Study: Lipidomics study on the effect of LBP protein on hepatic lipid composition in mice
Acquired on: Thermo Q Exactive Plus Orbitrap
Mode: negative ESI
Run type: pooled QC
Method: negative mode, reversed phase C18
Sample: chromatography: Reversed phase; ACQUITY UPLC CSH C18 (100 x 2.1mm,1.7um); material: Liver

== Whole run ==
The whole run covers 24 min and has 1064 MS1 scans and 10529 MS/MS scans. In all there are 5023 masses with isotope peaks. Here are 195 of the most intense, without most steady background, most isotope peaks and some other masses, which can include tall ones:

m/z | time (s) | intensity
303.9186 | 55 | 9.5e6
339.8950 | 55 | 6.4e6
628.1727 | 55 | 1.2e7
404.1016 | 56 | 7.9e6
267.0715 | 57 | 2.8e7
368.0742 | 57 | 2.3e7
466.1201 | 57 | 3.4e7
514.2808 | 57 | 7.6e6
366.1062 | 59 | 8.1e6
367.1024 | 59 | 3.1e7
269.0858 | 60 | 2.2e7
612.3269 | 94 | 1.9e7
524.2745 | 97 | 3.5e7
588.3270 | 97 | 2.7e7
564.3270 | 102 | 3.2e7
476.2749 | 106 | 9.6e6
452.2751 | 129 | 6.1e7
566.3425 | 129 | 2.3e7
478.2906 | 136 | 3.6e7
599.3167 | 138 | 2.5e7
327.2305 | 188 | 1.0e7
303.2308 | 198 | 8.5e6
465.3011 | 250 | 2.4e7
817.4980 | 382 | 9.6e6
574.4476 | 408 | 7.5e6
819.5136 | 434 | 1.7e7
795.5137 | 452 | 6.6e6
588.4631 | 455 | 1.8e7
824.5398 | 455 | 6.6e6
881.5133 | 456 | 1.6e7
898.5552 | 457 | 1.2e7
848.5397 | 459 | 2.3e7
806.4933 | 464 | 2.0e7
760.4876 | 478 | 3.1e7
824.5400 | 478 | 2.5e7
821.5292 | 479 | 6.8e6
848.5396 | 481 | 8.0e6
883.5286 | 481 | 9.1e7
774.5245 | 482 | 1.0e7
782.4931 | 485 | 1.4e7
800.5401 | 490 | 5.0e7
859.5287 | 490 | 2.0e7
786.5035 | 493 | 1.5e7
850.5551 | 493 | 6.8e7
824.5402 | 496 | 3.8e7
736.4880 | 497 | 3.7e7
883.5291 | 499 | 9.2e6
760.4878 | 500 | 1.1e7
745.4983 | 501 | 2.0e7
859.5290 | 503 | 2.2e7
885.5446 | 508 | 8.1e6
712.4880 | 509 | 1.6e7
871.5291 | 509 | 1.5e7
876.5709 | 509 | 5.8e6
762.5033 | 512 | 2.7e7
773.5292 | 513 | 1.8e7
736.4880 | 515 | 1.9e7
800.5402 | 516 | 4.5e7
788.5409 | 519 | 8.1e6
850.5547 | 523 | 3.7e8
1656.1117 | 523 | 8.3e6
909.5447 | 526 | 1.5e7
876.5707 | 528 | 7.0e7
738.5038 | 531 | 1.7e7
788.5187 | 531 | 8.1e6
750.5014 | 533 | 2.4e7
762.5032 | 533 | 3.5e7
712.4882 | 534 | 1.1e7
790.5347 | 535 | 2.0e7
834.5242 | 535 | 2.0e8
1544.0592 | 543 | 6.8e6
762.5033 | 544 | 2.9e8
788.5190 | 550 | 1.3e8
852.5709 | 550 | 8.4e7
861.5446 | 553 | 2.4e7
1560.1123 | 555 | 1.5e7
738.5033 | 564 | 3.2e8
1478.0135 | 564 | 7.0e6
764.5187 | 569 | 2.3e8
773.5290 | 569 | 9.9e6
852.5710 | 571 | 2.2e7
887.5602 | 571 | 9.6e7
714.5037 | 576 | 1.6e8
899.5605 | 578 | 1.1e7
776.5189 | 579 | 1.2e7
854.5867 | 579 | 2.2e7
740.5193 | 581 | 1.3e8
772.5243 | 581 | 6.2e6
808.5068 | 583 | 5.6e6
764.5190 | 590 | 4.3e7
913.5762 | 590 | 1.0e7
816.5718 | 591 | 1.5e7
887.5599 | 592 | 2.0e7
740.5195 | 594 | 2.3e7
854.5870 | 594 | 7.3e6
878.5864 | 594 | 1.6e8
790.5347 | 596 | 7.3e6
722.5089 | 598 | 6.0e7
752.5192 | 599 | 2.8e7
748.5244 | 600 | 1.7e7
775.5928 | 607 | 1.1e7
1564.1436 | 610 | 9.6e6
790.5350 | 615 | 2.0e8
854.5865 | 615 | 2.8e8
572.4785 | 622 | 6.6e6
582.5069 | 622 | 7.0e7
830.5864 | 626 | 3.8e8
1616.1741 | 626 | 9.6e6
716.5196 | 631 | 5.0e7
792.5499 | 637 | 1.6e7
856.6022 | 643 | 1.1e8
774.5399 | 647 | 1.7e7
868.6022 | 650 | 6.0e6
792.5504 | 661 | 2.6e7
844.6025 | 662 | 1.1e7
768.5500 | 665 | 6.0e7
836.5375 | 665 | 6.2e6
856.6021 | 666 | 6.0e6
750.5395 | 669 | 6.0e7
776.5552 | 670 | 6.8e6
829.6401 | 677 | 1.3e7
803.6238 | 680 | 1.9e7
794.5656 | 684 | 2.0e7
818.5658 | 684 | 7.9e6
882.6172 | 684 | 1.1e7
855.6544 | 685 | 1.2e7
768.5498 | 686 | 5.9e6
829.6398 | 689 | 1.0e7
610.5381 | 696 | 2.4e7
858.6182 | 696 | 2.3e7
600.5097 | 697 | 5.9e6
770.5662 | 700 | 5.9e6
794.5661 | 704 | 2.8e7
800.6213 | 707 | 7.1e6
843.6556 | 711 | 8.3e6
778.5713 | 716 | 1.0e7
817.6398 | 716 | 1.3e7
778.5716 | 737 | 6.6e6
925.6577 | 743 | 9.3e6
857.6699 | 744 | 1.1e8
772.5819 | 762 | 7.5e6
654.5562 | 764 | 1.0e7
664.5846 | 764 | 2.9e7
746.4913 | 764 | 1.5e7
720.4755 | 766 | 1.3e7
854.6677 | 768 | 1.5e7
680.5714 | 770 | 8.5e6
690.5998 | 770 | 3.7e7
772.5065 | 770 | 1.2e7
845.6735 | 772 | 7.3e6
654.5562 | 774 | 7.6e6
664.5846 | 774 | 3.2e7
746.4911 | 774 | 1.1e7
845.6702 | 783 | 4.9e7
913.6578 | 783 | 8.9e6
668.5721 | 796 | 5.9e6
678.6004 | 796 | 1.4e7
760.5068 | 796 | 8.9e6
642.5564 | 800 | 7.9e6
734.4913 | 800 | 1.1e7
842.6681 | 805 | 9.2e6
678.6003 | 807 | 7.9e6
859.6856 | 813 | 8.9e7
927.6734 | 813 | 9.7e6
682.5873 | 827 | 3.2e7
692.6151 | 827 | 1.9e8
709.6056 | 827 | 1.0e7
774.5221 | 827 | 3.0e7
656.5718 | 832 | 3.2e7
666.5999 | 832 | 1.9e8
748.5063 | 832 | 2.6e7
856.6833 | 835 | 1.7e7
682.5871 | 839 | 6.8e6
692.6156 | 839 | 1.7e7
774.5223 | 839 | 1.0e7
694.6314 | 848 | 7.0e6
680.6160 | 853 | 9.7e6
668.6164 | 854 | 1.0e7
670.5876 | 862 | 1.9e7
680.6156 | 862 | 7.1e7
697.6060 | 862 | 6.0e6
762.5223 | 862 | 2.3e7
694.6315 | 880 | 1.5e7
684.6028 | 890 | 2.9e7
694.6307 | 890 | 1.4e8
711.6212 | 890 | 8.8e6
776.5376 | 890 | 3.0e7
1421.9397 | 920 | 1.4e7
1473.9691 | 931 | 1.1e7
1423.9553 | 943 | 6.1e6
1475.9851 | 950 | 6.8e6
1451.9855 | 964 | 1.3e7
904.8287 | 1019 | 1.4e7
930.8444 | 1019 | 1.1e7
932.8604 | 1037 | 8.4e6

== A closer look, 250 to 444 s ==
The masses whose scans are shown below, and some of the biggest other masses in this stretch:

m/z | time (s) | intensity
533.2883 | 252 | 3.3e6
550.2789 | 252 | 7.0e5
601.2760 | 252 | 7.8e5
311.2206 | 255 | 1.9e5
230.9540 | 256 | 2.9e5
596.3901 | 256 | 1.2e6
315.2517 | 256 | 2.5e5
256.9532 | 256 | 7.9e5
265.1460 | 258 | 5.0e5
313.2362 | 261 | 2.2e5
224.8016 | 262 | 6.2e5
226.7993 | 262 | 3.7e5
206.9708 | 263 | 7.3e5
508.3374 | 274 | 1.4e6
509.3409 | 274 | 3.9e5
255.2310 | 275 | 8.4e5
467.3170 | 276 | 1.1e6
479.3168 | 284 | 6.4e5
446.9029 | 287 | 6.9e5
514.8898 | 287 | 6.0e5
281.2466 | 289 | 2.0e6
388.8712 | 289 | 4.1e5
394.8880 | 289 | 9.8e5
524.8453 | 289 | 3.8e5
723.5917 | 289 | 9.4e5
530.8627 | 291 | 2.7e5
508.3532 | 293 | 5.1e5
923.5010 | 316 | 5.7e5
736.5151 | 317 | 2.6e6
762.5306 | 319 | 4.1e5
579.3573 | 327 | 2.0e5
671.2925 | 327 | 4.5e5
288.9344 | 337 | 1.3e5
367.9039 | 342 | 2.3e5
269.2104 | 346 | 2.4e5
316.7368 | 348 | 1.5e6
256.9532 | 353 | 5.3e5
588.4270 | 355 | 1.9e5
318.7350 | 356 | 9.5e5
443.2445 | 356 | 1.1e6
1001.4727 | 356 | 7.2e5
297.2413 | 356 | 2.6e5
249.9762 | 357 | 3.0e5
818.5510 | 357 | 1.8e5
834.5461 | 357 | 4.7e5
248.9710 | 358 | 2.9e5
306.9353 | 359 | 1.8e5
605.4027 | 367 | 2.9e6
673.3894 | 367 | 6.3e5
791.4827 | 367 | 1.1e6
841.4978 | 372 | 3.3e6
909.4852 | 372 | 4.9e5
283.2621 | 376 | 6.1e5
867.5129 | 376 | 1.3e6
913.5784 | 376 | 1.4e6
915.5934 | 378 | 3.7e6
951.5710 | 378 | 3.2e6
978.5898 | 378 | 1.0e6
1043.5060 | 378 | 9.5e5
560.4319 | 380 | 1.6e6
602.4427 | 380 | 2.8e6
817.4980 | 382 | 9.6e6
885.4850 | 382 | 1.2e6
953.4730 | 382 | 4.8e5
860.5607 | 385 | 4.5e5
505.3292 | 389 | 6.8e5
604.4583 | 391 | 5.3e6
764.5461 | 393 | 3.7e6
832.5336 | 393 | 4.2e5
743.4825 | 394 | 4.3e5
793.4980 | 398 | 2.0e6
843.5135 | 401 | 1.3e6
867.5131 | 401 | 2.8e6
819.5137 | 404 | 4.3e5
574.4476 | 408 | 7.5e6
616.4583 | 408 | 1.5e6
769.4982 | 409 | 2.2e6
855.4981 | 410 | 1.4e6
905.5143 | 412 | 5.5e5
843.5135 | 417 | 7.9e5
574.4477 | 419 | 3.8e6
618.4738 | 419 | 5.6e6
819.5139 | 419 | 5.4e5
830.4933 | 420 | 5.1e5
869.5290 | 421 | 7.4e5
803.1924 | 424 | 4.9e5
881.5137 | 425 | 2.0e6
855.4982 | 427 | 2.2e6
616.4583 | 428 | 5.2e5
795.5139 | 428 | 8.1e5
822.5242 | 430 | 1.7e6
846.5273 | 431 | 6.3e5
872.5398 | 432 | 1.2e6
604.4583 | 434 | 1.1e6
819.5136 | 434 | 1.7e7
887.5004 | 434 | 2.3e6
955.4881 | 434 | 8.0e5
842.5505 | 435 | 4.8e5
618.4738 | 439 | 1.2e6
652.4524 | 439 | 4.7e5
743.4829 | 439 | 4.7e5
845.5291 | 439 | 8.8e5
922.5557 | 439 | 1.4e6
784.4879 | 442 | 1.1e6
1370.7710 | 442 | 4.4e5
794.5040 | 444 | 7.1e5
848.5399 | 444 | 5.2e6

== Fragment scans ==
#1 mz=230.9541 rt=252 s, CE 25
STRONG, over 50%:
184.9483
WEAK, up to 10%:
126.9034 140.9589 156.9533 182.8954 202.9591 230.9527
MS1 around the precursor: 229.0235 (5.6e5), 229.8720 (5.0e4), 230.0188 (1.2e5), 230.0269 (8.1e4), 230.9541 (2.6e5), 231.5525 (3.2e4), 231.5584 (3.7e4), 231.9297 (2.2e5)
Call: Reads as inorganic or metal-containing ion. Confidence 0.80.

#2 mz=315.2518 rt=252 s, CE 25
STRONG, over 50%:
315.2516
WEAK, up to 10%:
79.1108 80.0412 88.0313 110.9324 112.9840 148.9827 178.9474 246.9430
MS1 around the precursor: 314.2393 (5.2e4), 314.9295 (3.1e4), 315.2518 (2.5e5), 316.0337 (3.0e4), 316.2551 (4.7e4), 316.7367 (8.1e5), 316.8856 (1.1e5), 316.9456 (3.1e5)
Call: The ion is C18H35O4-. This scan alone may not settle the call.

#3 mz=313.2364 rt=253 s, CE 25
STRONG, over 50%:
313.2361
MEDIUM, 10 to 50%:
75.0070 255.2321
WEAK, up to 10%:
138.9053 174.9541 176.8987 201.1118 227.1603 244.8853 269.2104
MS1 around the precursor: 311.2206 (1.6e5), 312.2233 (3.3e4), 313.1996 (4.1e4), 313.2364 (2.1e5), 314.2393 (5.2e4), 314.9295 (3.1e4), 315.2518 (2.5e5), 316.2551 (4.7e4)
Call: Likely formula C18H34O4 ([M-H]-, ion C18H33O4-).

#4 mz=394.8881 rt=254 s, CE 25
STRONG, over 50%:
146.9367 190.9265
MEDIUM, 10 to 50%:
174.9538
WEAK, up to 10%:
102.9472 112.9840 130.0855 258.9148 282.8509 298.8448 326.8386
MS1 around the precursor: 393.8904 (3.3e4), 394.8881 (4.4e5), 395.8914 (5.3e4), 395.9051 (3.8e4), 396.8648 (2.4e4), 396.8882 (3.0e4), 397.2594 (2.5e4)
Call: Reads as inorganic or metal-containing ion. Confidence 0.80.

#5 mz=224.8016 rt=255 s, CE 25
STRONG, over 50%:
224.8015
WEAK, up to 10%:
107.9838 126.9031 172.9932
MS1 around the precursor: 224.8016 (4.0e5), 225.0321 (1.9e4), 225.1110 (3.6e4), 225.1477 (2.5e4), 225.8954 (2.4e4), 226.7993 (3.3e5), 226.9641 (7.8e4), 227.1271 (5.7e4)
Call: Reads as inorganic or metal-containing ion. This scan alone may not settle the call. Confidence 0.78.

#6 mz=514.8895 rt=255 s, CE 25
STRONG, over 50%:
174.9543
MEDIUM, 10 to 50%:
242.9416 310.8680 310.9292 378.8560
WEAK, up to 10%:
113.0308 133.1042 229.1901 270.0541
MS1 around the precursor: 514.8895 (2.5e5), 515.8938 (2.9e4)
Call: Reads as inorganic or metal-containing ion. Confidence 0.80.

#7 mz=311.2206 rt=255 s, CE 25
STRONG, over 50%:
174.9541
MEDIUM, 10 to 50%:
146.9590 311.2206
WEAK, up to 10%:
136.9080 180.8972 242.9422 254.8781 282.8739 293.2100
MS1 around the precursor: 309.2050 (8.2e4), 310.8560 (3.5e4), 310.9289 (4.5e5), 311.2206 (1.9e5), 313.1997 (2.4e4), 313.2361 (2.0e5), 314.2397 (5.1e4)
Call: Ion formula probably C18H31O4-. Some main peaks are unassigned, so the spectrum may be mixed. The spectrum may be mixed.

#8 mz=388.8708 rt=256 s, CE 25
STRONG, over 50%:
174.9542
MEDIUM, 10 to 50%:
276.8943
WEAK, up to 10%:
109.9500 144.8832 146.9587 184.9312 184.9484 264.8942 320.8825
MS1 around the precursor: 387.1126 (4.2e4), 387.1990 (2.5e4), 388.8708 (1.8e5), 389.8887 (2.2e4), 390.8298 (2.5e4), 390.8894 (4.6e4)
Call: Reads as inorganic or metal-containing ion. Confidence 0.80.

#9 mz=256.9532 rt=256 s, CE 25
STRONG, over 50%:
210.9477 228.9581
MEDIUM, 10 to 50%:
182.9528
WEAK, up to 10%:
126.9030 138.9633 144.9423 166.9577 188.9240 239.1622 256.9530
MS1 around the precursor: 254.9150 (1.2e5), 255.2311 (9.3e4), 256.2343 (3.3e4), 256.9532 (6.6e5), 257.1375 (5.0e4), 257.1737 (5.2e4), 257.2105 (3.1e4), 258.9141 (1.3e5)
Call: Reads as inorganic or metal-containing ion. Confidence 0.80.

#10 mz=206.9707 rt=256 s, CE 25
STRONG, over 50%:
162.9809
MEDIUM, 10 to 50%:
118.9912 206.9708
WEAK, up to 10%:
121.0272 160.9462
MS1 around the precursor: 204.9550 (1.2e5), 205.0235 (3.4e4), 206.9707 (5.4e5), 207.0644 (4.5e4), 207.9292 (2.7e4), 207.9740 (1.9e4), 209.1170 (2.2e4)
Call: Reads as inorganic or metal-containing ion. This scan alone may not settle the call. Confidence 0.78.

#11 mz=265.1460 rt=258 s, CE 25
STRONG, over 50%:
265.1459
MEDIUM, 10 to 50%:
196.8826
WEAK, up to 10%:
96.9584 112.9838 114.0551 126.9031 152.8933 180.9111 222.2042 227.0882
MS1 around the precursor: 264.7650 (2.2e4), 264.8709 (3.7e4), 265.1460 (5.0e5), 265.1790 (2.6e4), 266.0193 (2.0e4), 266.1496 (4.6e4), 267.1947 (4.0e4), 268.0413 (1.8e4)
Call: Reads as inorganic or metal-containing ion. Confidence 0.80.

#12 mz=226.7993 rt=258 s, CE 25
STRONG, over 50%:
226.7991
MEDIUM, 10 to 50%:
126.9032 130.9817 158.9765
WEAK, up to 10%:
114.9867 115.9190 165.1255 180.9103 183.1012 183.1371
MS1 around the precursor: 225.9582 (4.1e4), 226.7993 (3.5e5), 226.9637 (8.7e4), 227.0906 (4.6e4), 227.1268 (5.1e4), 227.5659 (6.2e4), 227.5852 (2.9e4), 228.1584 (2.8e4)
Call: Reads as inorganic or metal-containing ion. Confidence 0.80.

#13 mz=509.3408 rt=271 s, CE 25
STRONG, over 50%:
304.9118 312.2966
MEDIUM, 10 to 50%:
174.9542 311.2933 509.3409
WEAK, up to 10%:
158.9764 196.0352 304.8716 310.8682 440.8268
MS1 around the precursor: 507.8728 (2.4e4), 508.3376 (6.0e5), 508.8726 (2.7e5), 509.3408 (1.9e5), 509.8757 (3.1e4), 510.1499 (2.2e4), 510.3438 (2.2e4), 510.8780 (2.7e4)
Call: The ion is C25H51NO7P-. The selected precursor is its M+1 isotope peak. The spectrum may be mixed.

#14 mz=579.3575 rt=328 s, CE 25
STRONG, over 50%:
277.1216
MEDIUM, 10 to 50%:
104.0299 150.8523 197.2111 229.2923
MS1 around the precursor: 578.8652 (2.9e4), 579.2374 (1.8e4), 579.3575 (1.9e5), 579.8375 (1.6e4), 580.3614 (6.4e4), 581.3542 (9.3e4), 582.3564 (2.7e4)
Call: Candidate ion formulas, none certain: C36H52O4P- 0.11.

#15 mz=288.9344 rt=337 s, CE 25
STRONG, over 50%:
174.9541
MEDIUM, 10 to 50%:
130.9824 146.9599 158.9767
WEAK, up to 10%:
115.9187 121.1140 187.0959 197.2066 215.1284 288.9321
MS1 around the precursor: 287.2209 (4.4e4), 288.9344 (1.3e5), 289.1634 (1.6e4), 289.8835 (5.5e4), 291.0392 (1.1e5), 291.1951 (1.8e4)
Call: Reads as inorganic or metal-containing ion. Confidence 0.80.

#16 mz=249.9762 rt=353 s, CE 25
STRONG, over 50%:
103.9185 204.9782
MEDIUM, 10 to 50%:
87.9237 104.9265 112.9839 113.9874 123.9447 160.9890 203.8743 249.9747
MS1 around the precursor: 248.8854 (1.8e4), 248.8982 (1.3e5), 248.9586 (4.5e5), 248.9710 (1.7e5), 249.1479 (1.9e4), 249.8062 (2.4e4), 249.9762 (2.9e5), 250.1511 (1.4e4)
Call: Reads as inorganic or metal-containing ion. Confidence 0.80.

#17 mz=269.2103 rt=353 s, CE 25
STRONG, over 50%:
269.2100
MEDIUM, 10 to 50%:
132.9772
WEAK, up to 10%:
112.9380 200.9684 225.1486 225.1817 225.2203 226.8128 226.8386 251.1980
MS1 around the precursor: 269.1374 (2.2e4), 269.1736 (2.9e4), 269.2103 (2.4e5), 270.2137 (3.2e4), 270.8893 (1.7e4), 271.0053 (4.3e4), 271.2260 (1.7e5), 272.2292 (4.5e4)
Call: Ion formula probably C16H29O3-. This scan alone may not settle the call.

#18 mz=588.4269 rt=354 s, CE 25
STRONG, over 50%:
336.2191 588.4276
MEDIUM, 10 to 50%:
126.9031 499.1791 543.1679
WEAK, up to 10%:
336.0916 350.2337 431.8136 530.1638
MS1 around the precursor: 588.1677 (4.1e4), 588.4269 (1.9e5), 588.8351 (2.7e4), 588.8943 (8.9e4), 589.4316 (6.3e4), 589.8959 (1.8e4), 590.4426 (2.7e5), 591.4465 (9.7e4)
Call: Likely formula C32H63NO6S ([M-H]-, ion C32H62NO6S-). Confidence 0.80.
Fragment ions: 336.2191: C16H34NO4S-; 350.2337: C17H36NO4S-; 588.4276: precursor

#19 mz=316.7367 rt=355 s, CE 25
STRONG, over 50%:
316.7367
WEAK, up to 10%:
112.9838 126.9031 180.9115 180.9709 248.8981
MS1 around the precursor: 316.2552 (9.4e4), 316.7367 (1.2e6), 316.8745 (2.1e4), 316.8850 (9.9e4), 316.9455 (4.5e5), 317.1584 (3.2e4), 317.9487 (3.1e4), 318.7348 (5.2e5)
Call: Reads as inorganic or metal-containing ion. Confidence 0.80.

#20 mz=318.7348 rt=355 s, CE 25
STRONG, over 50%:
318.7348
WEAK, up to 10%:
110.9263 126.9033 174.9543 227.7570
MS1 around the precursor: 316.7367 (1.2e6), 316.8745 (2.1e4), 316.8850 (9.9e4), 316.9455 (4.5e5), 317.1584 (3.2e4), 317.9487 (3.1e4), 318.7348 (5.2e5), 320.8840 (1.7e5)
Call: Reads as inorganic or metal-containing ion. Confidence 0.65.

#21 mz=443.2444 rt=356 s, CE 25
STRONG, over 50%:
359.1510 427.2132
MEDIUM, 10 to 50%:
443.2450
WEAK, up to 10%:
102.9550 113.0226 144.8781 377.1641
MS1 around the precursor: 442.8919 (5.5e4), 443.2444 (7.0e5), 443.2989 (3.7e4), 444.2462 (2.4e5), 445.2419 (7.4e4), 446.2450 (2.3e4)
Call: Candidate ion formulas, none certain: C23H39O6S- 0.45.

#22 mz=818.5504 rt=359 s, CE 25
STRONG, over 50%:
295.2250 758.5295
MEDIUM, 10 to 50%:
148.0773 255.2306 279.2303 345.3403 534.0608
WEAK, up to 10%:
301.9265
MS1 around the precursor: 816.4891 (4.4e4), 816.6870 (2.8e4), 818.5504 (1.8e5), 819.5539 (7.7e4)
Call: A weak lead: PC 34:2;O, C42H80NO9P, [M+HCOO]-. Confidence 0.54.
Fragment ions: 255.2306: C16H31O2-; 279.2303: C18H31O2-; 295.2250: C18H31O3-; 758.5295: C41H77NO9P-

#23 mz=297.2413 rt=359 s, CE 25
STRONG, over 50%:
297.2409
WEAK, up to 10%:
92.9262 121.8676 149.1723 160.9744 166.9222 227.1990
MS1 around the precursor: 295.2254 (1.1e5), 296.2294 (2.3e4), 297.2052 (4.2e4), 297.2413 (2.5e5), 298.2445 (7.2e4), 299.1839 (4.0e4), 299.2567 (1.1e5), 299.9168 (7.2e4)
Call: Ion formula probably C18H33O3-. This scan alone may not settle the call.

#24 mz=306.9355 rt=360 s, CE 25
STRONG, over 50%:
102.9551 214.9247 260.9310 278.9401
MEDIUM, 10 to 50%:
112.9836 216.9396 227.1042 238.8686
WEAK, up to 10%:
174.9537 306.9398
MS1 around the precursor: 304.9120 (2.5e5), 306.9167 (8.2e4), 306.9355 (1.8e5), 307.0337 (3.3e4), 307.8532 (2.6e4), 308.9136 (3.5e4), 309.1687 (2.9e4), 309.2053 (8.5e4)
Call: Reads as inorganic or metal-containing ion. Confidence 0.80.

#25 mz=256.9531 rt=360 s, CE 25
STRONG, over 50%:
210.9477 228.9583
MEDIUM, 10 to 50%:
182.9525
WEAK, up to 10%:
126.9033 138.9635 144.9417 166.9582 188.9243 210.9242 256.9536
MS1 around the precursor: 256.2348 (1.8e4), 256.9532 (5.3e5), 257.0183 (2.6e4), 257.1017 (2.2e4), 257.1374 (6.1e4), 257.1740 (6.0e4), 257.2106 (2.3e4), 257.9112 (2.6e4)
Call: Reads as inorganic or metal-containing ion. Confidence 0.80.

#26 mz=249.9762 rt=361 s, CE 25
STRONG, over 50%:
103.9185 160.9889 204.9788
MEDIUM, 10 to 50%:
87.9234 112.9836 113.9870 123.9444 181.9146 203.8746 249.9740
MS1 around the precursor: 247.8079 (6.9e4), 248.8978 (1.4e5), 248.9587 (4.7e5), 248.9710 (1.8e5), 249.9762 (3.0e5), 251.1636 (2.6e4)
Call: Reads as inorganic or metal-containing ion. Confidence 0.80.

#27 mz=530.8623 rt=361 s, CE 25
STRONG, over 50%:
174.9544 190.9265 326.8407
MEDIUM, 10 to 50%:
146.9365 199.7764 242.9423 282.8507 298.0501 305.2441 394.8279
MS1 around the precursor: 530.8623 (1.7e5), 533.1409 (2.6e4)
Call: Reads as inorganic or metal-containing ion. Confidence 0.80.

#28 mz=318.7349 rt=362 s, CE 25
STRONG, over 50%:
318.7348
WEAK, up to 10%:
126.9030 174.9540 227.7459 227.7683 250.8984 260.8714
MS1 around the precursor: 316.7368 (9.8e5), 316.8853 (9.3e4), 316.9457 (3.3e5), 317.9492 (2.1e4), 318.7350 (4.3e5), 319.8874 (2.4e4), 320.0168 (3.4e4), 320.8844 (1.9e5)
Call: Reads as inorganic or metal-containing ion. This scan alone may not settle the call. Confidence 0.78.

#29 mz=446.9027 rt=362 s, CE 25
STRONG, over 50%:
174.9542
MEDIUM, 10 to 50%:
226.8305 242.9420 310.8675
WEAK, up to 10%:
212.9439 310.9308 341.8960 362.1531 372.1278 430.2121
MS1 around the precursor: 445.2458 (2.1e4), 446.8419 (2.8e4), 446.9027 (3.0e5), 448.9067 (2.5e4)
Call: Reads as inorganic or metal-containing ion. Confidence 0.80.

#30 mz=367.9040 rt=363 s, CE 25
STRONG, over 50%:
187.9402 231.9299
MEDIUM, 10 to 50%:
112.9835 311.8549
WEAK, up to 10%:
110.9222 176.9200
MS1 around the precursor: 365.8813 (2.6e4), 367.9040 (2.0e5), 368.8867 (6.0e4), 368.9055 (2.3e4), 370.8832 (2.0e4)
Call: Reads as inorganic or metal-containing ion. Confidence 0.80.

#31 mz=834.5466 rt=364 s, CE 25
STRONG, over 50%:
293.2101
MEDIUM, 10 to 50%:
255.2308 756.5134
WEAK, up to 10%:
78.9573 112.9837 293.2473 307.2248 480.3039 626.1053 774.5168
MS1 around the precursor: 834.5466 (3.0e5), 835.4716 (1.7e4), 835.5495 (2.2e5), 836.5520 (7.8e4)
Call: Likely the lipid PC 34:2;O2 (C42H80NO10P, [M+HCOO]-). Confidence 0.89.
Fragment ions: 255.2308: C16H31O2-; 293.2101: C18H29O3-; 293.2473: C19H33O2-; 307.2248: C19H31O3-; 756.5134: C41H75NO9P-

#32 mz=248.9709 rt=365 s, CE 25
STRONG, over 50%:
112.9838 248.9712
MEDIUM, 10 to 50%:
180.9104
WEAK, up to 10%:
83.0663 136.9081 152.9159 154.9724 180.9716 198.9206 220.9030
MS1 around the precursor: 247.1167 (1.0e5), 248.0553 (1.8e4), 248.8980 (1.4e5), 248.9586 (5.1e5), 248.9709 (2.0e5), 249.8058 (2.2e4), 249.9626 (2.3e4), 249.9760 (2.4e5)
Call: Reads as inorganic or metal-containing ion. This scan alone may not settle the call. Confidence 0.76. The spectrum may be mixed.

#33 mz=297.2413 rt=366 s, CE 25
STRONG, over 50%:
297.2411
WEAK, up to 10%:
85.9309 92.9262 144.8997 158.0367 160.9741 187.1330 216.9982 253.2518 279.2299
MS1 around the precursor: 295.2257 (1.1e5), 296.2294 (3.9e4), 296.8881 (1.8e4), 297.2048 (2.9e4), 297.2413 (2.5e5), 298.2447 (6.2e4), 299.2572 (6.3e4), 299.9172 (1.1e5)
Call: Ion formula probably C18H33O3-.

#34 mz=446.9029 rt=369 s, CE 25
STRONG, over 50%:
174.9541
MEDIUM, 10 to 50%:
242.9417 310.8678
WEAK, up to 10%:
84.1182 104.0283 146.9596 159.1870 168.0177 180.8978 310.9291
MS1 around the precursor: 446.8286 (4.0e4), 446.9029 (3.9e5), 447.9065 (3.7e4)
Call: Reads as inorganic or metal-containing ion. Confidence 0.80.

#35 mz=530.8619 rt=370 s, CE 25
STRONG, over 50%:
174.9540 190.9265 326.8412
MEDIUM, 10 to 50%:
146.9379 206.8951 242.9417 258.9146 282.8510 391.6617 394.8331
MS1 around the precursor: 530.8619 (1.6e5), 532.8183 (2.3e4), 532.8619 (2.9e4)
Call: Reads as inorganic or metal-containing ion. Confidence 0.80.

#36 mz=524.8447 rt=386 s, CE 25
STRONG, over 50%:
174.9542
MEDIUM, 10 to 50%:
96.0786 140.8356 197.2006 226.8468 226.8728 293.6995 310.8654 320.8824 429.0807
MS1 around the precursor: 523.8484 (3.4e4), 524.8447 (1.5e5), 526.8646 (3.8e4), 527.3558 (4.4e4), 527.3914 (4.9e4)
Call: Reads as inorganic or metal-containing ion. Confidence 0.65.

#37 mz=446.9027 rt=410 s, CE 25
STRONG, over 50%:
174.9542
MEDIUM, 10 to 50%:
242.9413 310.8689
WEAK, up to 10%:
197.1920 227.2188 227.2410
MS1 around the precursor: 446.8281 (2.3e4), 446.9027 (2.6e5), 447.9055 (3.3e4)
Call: Reads as inorganic or metal-containing ion. Confidence 0.80.

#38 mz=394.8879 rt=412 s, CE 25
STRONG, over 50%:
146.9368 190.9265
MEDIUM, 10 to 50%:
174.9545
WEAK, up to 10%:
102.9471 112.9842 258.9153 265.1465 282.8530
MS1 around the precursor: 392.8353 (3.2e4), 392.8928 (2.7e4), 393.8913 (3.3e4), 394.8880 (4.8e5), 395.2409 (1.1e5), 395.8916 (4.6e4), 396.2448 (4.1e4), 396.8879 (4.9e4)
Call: Reads as inorganic or metal-containing ion. Confidence 0.80.

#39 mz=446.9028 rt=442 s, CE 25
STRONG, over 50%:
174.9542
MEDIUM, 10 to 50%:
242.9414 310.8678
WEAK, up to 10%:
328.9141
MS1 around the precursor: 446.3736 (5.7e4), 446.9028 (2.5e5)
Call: Reads as inorganic or metal-containing ion. Confidence 0.80.

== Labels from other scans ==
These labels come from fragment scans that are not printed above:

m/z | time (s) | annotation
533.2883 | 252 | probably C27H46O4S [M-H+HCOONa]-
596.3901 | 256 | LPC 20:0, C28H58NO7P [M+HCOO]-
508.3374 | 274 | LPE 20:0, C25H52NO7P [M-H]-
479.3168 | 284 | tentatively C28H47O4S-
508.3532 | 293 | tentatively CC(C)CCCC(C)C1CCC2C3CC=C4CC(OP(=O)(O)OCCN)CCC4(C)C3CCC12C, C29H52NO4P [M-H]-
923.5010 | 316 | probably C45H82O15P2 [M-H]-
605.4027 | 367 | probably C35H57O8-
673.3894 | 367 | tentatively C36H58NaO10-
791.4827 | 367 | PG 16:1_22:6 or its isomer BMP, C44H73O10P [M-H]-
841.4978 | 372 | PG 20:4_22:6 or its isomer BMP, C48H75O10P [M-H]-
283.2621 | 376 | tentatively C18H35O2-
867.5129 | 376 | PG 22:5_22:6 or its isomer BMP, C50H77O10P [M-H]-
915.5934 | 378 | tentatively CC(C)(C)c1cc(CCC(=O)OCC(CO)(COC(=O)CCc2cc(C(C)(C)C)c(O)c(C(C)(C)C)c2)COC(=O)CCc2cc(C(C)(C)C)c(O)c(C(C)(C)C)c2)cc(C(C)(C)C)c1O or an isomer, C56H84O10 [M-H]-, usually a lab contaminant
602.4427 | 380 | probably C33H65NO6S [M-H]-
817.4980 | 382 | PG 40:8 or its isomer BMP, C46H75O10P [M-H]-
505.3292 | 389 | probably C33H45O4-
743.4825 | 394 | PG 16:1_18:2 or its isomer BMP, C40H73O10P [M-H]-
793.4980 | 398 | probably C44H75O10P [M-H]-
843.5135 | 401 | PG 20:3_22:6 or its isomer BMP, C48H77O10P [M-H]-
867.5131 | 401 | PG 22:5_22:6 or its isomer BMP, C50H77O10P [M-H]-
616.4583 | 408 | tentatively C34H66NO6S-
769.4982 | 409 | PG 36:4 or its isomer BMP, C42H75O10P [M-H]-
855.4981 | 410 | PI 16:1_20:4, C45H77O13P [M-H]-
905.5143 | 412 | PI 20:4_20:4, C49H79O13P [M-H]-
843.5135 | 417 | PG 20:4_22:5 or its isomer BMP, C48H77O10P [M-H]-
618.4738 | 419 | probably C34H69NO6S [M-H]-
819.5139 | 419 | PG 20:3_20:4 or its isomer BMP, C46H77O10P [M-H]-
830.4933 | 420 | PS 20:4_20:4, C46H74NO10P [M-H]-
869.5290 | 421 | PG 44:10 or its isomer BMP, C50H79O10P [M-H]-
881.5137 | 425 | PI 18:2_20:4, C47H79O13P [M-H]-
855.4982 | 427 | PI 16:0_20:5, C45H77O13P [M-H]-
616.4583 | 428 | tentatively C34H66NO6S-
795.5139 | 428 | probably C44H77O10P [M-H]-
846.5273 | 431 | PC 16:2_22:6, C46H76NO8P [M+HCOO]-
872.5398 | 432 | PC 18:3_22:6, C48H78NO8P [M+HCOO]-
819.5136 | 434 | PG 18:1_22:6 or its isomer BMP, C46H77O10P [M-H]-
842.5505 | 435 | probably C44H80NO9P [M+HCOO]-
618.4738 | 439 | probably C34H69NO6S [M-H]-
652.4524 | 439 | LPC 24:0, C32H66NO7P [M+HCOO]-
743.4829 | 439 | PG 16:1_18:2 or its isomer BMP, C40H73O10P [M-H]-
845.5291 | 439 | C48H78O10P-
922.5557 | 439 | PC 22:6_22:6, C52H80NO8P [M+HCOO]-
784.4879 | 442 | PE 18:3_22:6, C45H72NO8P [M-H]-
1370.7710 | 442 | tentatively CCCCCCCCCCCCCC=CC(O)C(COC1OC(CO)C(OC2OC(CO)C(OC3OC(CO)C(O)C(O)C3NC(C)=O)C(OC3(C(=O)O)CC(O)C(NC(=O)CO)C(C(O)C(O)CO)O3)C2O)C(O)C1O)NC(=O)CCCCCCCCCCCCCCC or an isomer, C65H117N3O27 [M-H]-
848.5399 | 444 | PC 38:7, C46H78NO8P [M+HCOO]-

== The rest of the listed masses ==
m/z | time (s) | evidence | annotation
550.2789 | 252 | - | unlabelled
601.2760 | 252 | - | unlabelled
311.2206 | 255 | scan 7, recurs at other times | tentatively C18H31O4- (the spectrum may be mixed) (perhaps background, or a peak's tail)
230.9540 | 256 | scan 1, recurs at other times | probably an inorganic or metal-containing ion (perhaps background, or a peak's tail)
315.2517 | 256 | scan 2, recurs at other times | probably C18H35O4- (perhaps background, or a peak's tail)
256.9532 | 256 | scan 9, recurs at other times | probably an inorganic or metal-containing ion (perhaps background, or a peak's tail)
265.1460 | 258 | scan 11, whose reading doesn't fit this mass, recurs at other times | unlabelled (perhaps background, or a peak's tail)
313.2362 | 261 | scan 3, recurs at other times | probably C18H34O4 [M-H]- (perhaps background, or a peak's tail)
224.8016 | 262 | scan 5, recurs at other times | probably an inorganic or metal-containing ion (perhaps background, or a peak's tail)
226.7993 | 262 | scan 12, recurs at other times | probably an inorganic or metal-containing ion (perhaps background, or a peak's tail)
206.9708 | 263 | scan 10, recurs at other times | probably an inorganic or metal-containing ion (perhaps background, or a peak's tail)
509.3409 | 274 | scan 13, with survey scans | probably an isotope peak of 508.3374
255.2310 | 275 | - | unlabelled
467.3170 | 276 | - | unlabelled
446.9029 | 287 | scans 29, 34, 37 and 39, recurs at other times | probably an inorganic or metal-containing ion (perhaps background, or a peak's tail)
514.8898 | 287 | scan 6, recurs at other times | probably an inorganic or metal-containing ion (perhaps background, or a peak's tail)
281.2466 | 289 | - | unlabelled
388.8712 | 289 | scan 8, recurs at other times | probably an inorganic or metal-containing ion (perhaps background, or a peak's tail)
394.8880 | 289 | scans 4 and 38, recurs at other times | probably an inorganic or metal-containing ion (perhaps background, or a peak's tail)
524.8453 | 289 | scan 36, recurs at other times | probably an inorganic or metal-containing ion (perhaps background, or a peak's tail)
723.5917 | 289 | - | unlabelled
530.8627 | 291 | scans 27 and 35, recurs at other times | probably an inorganic or metal-containing ion (perhaps background, or a peak's tail)
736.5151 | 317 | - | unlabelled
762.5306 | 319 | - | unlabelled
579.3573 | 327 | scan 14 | unlabelled
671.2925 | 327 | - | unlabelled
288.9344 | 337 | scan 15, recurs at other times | probably an inorganic or metal-containing ion (perhaps background, or a peak's tail)
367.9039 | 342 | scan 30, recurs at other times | probably an inorganic or metal-containing ion (perhaps background, or a peak's tail)
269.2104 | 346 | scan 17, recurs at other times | tentatively C16H29O3- (perhaps background, or a peak's tail)
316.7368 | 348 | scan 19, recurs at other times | probably an inorganic or metal-containing ion (perhaps background, or a peak's tail)
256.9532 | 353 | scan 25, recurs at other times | probably an inorganic or metal-containing ion (perhaps background, or a peak's tail)
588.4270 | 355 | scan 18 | probably C32H63NO6S [M-H]-
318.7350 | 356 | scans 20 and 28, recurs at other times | probably an inorganic or metal-containing ion (perhaps background, or a peak's tail)
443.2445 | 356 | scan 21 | unlabelled
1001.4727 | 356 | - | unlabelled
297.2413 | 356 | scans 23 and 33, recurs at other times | tentatively C18H33O3- (perhaps background, or a peak's tail)
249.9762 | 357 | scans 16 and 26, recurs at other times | probably an inorganic or metal-containing ion (perhaps background, or a peak's tail)
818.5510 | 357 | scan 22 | tentatively PC 34:2;O, C42H80NO9P [M+HCOO]-
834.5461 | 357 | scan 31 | likely PC 34:2;O2, C42H80NO10P [M+HCOO]-
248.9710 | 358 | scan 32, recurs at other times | probably an inorganic or metal-containing ion (perhaps background, or a peak's tail)
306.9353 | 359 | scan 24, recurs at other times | probably an inorganic or metal-containing ion (perhaps background, or a peak's tail)
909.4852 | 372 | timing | probably [M-H+HCOONa]- of the molecule that gives 841.4978 (PG 20:4_22:6 or its isomer BMP)
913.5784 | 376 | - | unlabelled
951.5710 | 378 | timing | probably [M+Cl]- of the molecule that gives 915.5934 (C56H84O10), usually a lab contaminant
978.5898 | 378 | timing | probably [M+NO3]- of the molecule that gives 915.5934 (C56H84O10), usually a lab contaminant
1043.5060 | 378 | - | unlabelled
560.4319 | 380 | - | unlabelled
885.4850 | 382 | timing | probably [M-H+HCOONa]- of the molecule that gives 817.4980 (PG 40:8 or its isomer BMP)
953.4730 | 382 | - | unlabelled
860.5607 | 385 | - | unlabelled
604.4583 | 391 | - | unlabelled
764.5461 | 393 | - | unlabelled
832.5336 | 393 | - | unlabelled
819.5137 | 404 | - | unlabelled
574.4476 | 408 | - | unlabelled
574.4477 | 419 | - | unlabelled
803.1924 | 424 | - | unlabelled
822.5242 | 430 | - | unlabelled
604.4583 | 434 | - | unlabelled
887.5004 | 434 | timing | probably [M-H+HCOONa]- of the molecule that gives 819.5136 (PG 18:1_22:6 or its isomer BMP)
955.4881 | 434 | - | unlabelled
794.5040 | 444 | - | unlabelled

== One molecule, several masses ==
- At 372 s, 2 masses probably come from one molecule, PG 20:4_22:6 or its isomer BMP (C48H75O10P): 841.4978 [M-H]- and 909.4852 [M-H+HCOONa]-.
- At 378 s, 3 masses probably come from one molecule, tentatively CC(C)(C)c1cc(CCC(=O)OCC(CO)(COC(=O)CCc2cc(C(C)(C)C)c(O)c(C(C)(C)C)c2)COC(=O)CCc2cc(C(C)(C)C)c(O)c(C(C)(C)C)c2)cc(C(C)(C)C)c1O or an isomer (C56H84O10), usually a lab contaminant: 915.5934 [M-H]-, 951.5710 [M+Cl]- and 978.5898 [M+NO3]-.
- At 382 s, 2 masses probably come from one molecule, PG 40:8 or its isomer BMP (C46H75O10P): 817.4980 [M-H]- and 885.4850 [M-H+HCOONa]-.
- At 434 s, 2 masses probably come from one molecule, PG 18:1_22:6 or its isomer BMP (C46H77O10P): 819.5136 [M-H]- and 887.5004 [M-H+HCOONa]-.